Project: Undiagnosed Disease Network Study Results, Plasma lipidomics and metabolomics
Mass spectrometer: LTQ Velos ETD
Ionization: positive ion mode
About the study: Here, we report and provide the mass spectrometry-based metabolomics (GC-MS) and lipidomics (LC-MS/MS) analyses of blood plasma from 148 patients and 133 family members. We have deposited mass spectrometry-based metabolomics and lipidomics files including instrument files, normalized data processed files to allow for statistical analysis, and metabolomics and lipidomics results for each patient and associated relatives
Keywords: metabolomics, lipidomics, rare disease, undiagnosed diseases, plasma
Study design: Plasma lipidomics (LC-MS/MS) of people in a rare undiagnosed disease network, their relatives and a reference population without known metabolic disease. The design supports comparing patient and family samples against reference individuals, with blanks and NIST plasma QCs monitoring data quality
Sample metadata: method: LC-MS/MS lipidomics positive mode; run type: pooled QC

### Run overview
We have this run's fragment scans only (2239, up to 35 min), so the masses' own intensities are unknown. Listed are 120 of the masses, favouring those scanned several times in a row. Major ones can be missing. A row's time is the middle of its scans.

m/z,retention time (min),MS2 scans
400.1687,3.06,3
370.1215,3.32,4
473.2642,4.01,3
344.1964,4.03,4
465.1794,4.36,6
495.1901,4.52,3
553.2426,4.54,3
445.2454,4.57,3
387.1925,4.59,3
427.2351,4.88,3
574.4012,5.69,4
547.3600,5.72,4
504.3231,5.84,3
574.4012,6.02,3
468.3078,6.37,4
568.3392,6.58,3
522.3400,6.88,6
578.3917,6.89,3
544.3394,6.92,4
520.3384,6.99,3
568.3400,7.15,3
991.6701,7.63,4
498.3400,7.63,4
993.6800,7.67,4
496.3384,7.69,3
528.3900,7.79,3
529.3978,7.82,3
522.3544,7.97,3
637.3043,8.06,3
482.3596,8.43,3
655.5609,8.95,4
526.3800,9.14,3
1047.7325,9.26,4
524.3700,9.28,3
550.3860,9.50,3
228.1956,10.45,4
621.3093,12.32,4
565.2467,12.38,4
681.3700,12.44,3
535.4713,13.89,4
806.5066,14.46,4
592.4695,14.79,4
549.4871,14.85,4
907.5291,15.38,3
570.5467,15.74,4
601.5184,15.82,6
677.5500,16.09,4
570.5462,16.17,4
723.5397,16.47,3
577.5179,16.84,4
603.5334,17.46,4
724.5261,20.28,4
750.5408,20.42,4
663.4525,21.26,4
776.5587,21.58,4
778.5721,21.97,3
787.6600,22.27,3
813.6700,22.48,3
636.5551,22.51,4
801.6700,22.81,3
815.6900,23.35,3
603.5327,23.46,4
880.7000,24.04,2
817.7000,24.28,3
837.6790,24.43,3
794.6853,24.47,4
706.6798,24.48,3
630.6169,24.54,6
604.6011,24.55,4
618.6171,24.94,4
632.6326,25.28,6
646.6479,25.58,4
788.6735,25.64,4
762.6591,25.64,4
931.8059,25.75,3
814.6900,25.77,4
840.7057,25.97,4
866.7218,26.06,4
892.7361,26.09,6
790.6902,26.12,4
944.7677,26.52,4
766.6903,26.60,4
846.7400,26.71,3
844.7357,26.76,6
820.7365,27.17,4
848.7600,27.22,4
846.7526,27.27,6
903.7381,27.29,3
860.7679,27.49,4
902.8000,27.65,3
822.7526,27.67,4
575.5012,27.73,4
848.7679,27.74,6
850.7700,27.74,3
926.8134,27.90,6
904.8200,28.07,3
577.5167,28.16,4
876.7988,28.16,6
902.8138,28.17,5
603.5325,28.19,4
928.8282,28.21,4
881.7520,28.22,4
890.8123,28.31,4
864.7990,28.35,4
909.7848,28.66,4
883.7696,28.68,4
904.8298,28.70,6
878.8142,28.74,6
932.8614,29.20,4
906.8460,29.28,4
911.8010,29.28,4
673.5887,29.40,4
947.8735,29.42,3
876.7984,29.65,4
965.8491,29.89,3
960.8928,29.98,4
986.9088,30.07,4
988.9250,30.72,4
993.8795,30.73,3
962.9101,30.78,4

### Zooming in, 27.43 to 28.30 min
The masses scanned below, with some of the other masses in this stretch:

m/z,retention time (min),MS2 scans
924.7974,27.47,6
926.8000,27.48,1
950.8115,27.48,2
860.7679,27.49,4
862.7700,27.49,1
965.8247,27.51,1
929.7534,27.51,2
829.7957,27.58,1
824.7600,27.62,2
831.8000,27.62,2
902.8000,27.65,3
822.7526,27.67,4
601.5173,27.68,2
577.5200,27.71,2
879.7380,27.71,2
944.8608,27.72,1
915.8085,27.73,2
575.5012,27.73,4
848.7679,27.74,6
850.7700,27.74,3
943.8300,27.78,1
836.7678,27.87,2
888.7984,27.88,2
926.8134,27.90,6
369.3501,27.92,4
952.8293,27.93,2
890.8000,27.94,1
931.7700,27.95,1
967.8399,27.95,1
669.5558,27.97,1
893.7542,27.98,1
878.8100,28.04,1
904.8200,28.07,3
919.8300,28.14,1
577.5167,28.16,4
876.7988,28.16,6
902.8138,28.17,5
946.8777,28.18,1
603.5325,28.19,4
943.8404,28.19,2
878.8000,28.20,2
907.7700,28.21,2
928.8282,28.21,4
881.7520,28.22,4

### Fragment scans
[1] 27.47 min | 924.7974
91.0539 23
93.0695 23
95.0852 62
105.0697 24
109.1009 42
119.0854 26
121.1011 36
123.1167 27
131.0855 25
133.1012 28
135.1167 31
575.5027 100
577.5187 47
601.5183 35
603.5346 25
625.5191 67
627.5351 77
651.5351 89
Lipid: TG 56:6 (C59H102O6, [M+NH4]+).
Annotated peaks: 651.5351 C43H71O4+; 627.5351 C41H71O4+; 625.5191 C41H69O4+; 603.5346 C39H71O4+; 601.5183 C39H69O4+; 577.5187 C37H69O4+; 575.5027 C37H67O4+; 135.1167 C10H15+; 133.1012 C10H13+; 131.0855 C10H11+; 123.1167 C9H15+; 121.1011 C9H13+; 119.0854 C9H11+; 109.1009 C8H13+; 105.0697 C8H9+; 95.0852 C7H11+; 93.0695 C7H9+; 91.0539 C7H7+

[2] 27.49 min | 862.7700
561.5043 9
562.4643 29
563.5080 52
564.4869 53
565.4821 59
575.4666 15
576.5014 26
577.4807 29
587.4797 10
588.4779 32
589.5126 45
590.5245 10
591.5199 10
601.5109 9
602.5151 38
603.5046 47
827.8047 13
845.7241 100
Ion formula probably C54H102NO6+. What was isolated is the M+2 isotope of that ion.

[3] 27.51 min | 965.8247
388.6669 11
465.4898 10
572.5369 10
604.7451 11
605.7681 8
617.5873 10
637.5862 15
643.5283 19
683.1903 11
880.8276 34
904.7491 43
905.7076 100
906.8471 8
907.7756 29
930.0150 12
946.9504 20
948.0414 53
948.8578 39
Ion formula probably C61H109N2O6+. This ion alone may not settle the call.

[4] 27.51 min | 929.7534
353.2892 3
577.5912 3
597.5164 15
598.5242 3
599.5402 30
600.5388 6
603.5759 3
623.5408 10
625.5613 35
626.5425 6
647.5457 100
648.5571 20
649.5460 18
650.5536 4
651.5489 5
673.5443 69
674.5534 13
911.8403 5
Appears at about the same time as scan 1, and the two masses fit one molecule, C59H102O6, as [M+NH4]+ there and [M+Na]+ here. The ion is then C59H102NaO6+.

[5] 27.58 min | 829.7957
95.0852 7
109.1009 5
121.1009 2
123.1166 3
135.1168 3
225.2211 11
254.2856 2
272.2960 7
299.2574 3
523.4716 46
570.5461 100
Low-mass fragments fit 109.1009 C8H13+, 95.0852 C7H11+. No formula scored well. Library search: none.

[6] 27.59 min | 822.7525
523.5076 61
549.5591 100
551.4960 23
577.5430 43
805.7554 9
Ion formula probably C51H100NO6+. Confidence 0.81.
Annotated peaks: 549.5591 C37H73O2+; 523.5076 C34H67O3+

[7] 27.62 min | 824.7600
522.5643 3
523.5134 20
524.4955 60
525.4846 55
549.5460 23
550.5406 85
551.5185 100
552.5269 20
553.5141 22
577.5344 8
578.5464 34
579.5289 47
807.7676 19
Ion formula probably C51H100NO6+. What was isolated is the M+2 isotope of that ion.

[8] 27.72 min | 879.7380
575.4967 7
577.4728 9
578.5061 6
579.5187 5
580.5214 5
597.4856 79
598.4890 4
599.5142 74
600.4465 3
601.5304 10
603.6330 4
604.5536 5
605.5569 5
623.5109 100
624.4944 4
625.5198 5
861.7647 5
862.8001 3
The ion is C55H100NaO6+. This scan alone may not settle the call.

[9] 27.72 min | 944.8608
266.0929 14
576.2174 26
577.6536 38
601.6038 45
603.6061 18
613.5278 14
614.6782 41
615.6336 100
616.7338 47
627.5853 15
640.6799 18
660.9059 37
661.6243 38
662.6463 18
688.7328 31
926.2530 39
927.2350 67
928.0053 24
Ion formula probably C60H114NO6+.

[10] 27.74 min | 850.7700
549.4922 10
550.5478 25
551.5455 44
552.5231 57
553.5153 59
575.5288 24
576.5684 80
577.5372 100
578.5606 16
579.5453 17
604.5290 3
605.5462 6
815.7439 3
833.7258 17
Ion formula probably C53H102NO6+. What was isolated is the M+2 isotope of that ion.

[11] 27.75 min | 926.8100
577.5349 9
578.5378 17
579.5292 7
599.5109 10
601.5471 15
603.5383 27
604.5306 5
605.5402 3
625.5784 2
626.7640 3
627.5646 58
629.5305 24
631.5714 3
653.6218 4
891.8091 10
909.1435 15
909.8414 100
The ion is C59H108NO6+. This scan alone may not settle the call. Some main peaks are unassigned, so the spectrum may be mixed.

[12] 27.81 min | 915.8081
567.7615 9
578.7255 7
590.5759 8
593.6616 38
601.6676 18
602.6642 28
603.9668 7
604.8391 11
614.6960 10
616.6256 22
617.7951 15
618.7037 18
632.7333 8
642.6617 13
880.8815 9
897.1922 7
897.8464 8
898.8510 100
Ion formula probably C57H107N2O6+. This ion alone may not settle the call.

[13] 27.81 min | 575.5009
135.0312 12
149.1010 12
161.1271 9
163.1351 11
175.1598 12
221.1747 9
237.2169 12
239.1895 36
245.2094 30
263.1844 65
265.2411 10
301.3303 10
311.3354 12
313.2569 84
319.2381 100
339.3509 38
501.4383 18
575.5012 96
The ion is C37H67O4+. This scan alone may not settle the call. Some main peaks are unassigned, so the spectrum may be mixed.

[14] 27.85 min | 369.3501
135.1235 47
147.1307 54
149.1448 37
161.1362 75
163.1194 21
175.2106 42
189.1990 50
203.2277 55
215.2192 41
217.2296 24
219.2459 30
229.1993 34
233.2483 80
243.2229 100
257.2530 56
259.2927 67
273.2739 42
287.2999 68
The ion is C27H45+. This scan alone may not settle the call. Some main peaks are unassigned, so the spectrum may be mixed.

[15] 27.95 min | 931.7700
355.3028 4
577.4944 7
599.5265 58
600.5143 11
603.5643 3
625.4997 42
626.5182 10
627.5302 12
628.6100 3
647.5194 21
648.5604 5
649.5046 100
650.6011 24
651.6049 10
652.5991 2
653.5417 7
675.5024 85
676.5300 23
Ion formula probably C59H104NaO6+. This scan alone may not settle the call.

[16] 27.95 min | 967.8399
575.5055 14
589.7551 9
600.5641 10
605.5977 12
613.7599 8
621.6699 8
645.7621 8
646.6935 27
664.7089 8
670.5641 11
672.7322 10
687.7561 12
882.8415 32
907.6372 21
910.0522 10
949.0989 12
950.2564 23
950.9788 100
Ion formula probably C61H111N2O6+. This ion alone may not settle the call.

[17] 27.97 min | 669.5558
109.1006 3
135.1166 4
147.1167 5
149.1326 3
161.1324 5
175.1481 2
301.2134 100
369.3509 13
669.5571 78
Tentatively the lipid CE 18:3 (C45H74O2, [M+Na]+). Confidence 0.55.
Annotated peaks: 669.5571 precursor; 369.3509 C27H45+; 301.2134 C18H30NaO2+; 161.1324 C12H17+; 147.1167 C11H15+

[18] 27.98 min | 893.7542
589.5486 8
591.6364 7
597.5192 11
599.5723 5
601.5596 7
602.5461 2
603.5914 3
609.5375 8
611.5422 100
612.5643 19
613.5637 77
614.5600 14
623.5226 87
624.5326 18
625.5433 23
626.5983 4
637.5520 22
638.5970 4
The ion is C56H102NaO6+. This scan alone may not settle the call.

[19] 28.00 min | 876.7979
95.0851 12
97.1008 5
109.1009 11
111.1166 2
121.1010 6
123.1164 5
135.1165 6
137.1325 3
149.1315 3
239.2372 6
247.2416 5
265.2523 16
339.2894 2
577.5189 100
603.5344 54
Level 3: TG 52:2 | C55H102O6 | [M+NH4]+.
Annotated peaks: 603.5344 C39H71O4+; 577.5189 C37H69O4+; 265.2523 C18H33O+; 247.2416 C18H31+; 239.2372 C16H31O+; 135.1165 C10H15+; 123.1164 C9H15+; 121.1010 C9H13+; 109.1009 C8H13+; 97.1008 C7H13+; 95.0851 C7H11+

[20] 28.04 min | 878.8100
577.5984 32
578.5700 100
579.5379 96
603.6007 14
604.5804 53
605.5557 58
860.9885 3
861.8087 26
Ion formula probably C55H106NO6+. What was isolated is the M+2 isotope of that ion.

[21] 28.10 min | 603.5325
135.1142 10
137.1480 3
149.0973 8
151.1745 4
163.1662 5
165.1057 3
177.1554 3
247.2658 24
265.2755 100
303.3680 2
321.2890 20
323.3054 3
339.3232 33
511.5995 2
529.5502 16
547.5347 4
Ion formula probably C39H71O4+. Some main peaks are unassigned, so the spectrum may be mixed.

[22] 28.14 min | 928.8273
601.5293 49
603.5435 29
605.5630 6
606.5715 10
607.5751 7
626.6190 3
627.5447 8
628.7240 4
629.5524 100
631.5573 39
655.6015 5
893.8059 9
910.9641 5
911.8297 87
Ion formula probably C59H110NO6+. Confidence 0.79.
Annotated peaks: 911.8297 C59H109NO5+•; 655.6015 C44H79O3+; 629.5524 C41H73O4+; 606.5715 C43H74O+•

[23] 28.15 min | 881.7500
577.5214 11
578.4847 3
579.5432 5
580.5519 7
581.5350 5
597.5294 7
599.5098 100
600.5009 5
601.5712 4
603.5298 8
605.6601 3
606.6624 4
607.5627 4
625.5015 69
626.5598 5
Elutes with scan 19, and the two masses fit one molecule, C55H102O6, as [M+NH4]+ there and [M+Na]+ here. That would make the ion C55H102NaO6+.

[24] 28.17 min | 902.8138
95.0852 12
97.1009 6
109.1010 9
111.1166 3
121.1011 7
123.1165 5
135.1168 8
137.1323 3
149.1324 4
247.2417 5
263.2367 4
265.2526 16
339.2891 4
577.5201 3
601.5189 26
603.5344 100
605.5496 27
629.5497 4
Lipid: TG 54:3 (C57H104O6, [M+NH4]+). Sum composition; the individual chains are not resolved.
Annotated peaks: 605.5496 C39H73O4+; 603.5344 C39H71O4+; 601.5189 C39H69O4+; 265.2526 C18H33O+; 263.2367 C18H31O+; 247.2417 C18H31+; 149.1324 C11H17+; 135.1168 C10H15+; 123.1165 C9H15+; 121.1011 C9H13+; 109.1010 C8H13+; 97.1009 C7H13+; 95.0852 C7H11+

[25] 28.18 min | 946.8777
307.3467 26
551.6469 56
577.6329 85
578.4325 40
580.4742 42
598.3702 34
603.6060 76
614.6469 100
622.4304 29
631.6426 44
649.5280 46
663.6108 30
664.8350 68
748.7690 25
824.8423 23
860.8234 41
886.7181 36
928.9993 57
Ion formula probably C60H116NO6+.

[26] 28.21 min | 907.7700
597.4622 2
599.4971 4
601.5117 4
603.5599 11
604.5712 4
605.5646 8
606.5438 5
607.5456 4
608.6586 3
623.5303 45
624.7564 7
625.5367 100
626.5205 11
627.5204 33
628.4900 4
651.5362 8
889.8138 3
Elutes with scan 24, and the two masses fit one molecule, C57H104O6, as [M+NH4]+ there and [M+Na]+ here. So this ion is probably C57H104NaO6+.

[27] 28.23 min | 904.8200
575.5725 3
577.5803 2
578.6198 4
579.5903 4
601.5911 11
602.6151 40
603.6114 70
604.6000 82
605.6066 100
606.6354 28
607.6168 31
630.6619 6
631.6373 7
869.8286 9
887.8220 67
Ion formula probably C57H108NO6+. What was isolated is the M+2 isotope of that ion.

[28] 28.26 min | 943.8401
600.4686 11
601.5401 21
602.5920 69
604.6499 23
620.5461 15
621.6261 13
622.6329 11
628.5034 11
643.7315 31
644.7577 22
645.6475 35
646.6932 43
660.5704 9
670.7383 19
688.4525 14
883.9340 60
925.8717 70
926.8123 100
Ion formula probably C59H111N2O6+. This ion alone may not settle the call.

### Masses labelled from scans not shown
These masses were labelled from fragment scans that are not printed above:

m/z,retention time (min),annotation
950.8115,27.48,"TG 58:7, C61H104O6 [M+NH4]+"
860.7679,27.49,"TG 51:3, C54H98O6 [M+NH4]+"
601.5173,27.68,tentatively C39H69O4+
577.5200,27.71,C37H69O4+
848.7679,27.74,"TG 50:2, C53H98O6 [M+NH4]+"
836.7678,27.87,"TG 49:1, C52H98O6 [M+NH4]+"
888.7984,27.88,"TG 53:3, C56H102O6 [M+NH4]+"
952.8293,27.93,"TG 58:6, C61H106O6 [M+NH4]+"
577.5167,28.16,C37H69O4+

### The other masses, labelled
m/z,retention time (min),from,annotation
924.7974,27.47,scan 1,"TG 56:6, C59H102O6 [M+NH4]+"
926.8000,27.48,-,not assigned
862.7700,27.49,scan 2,perhaps an isotope peak of C54H102NO6+
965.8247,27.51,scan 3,tentatively C61H109N2O6+
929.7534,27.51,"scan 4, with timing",probably [M+Na]+ of the molecule that gives 924.7974 (TG 56:6)
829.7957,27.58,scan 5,not assigned
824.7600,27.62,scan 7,perhaps an isotope peak of C51H100NO6+
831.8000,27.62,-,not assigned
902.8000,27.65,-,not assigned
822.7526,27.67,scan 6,tentatively C51H100NO6+
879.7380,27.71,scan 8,probably C55H100NaO6+
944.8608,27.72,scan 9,tentatively C60H114NO6+
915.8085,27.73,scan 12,tentatively C57H107N2O6+
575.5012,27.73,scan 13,probably C37H67O4+ (the spectrum may be mixed)
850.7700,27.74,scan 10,perhaps an isotope peak of C53H102NO6+
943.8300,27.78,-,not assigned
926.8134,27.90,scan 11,probably C59H108NO6+ (the spectrum may be mixed)
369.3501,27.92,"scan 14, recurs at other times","probably C27H45+ (the spectrum may be mixed) (perhaps background, or a peak's tail)"
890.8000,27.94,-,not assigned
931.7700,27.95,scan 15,tentatively C59H104NaO6+
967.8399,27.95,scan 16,tentatively C61H111N2O6+
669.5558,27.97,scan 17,"tentatively CE 18:3, C45H74O2 [M+Na]+"
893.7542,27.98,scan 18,probably C56H102NaO6+
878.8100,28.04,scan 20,perhaps an isotope peak of C55H106NO6+
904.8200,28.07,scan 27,perhaps an isotope peak of C57H108NO6+
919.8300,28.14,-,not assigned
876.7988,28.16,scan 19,"TG 52:2, C55H102O6 [M+NH4]+"
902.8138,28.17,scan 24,"TG 54:3, C57H104O6 [M+NH4]+"
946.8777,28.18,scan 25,tentatively C60H116NO6+
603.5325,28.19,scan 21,tentatively C39H71O4+ (the spectrum may be mixed)
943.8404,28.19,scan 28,tentatively C59H111N2O6+
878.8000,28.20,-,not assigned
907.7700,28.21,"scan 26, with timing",probably [M+Na]+ of the molecule that gives 902.8138 (TG 54:3)
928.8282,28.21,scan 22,tentatively C59H110NO6+
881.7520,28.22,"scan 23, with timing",probably [M+Na]+ of the molecule that gives 876.7988 (TG 52:2)

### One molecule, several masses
- At 27.47 min, 2 masses probably come from one molecule, TG 56:6 (C59H102O6): 924.7974 [M+NH4]+ and 929.7534 [M+Na]+.
- At 28.16 min, 2 masses probably come from one molecule, TG 52:2 (C55H102O6): 876.7988 [M+NH4]+ and 881.7520 [M+Na]+.
- At 28.17 min, 2 masses probably come from one molecule, TG 54:3 (C57H104O6): 902.8138 [M+NH4]+ and 907.7700 [M+Na]+.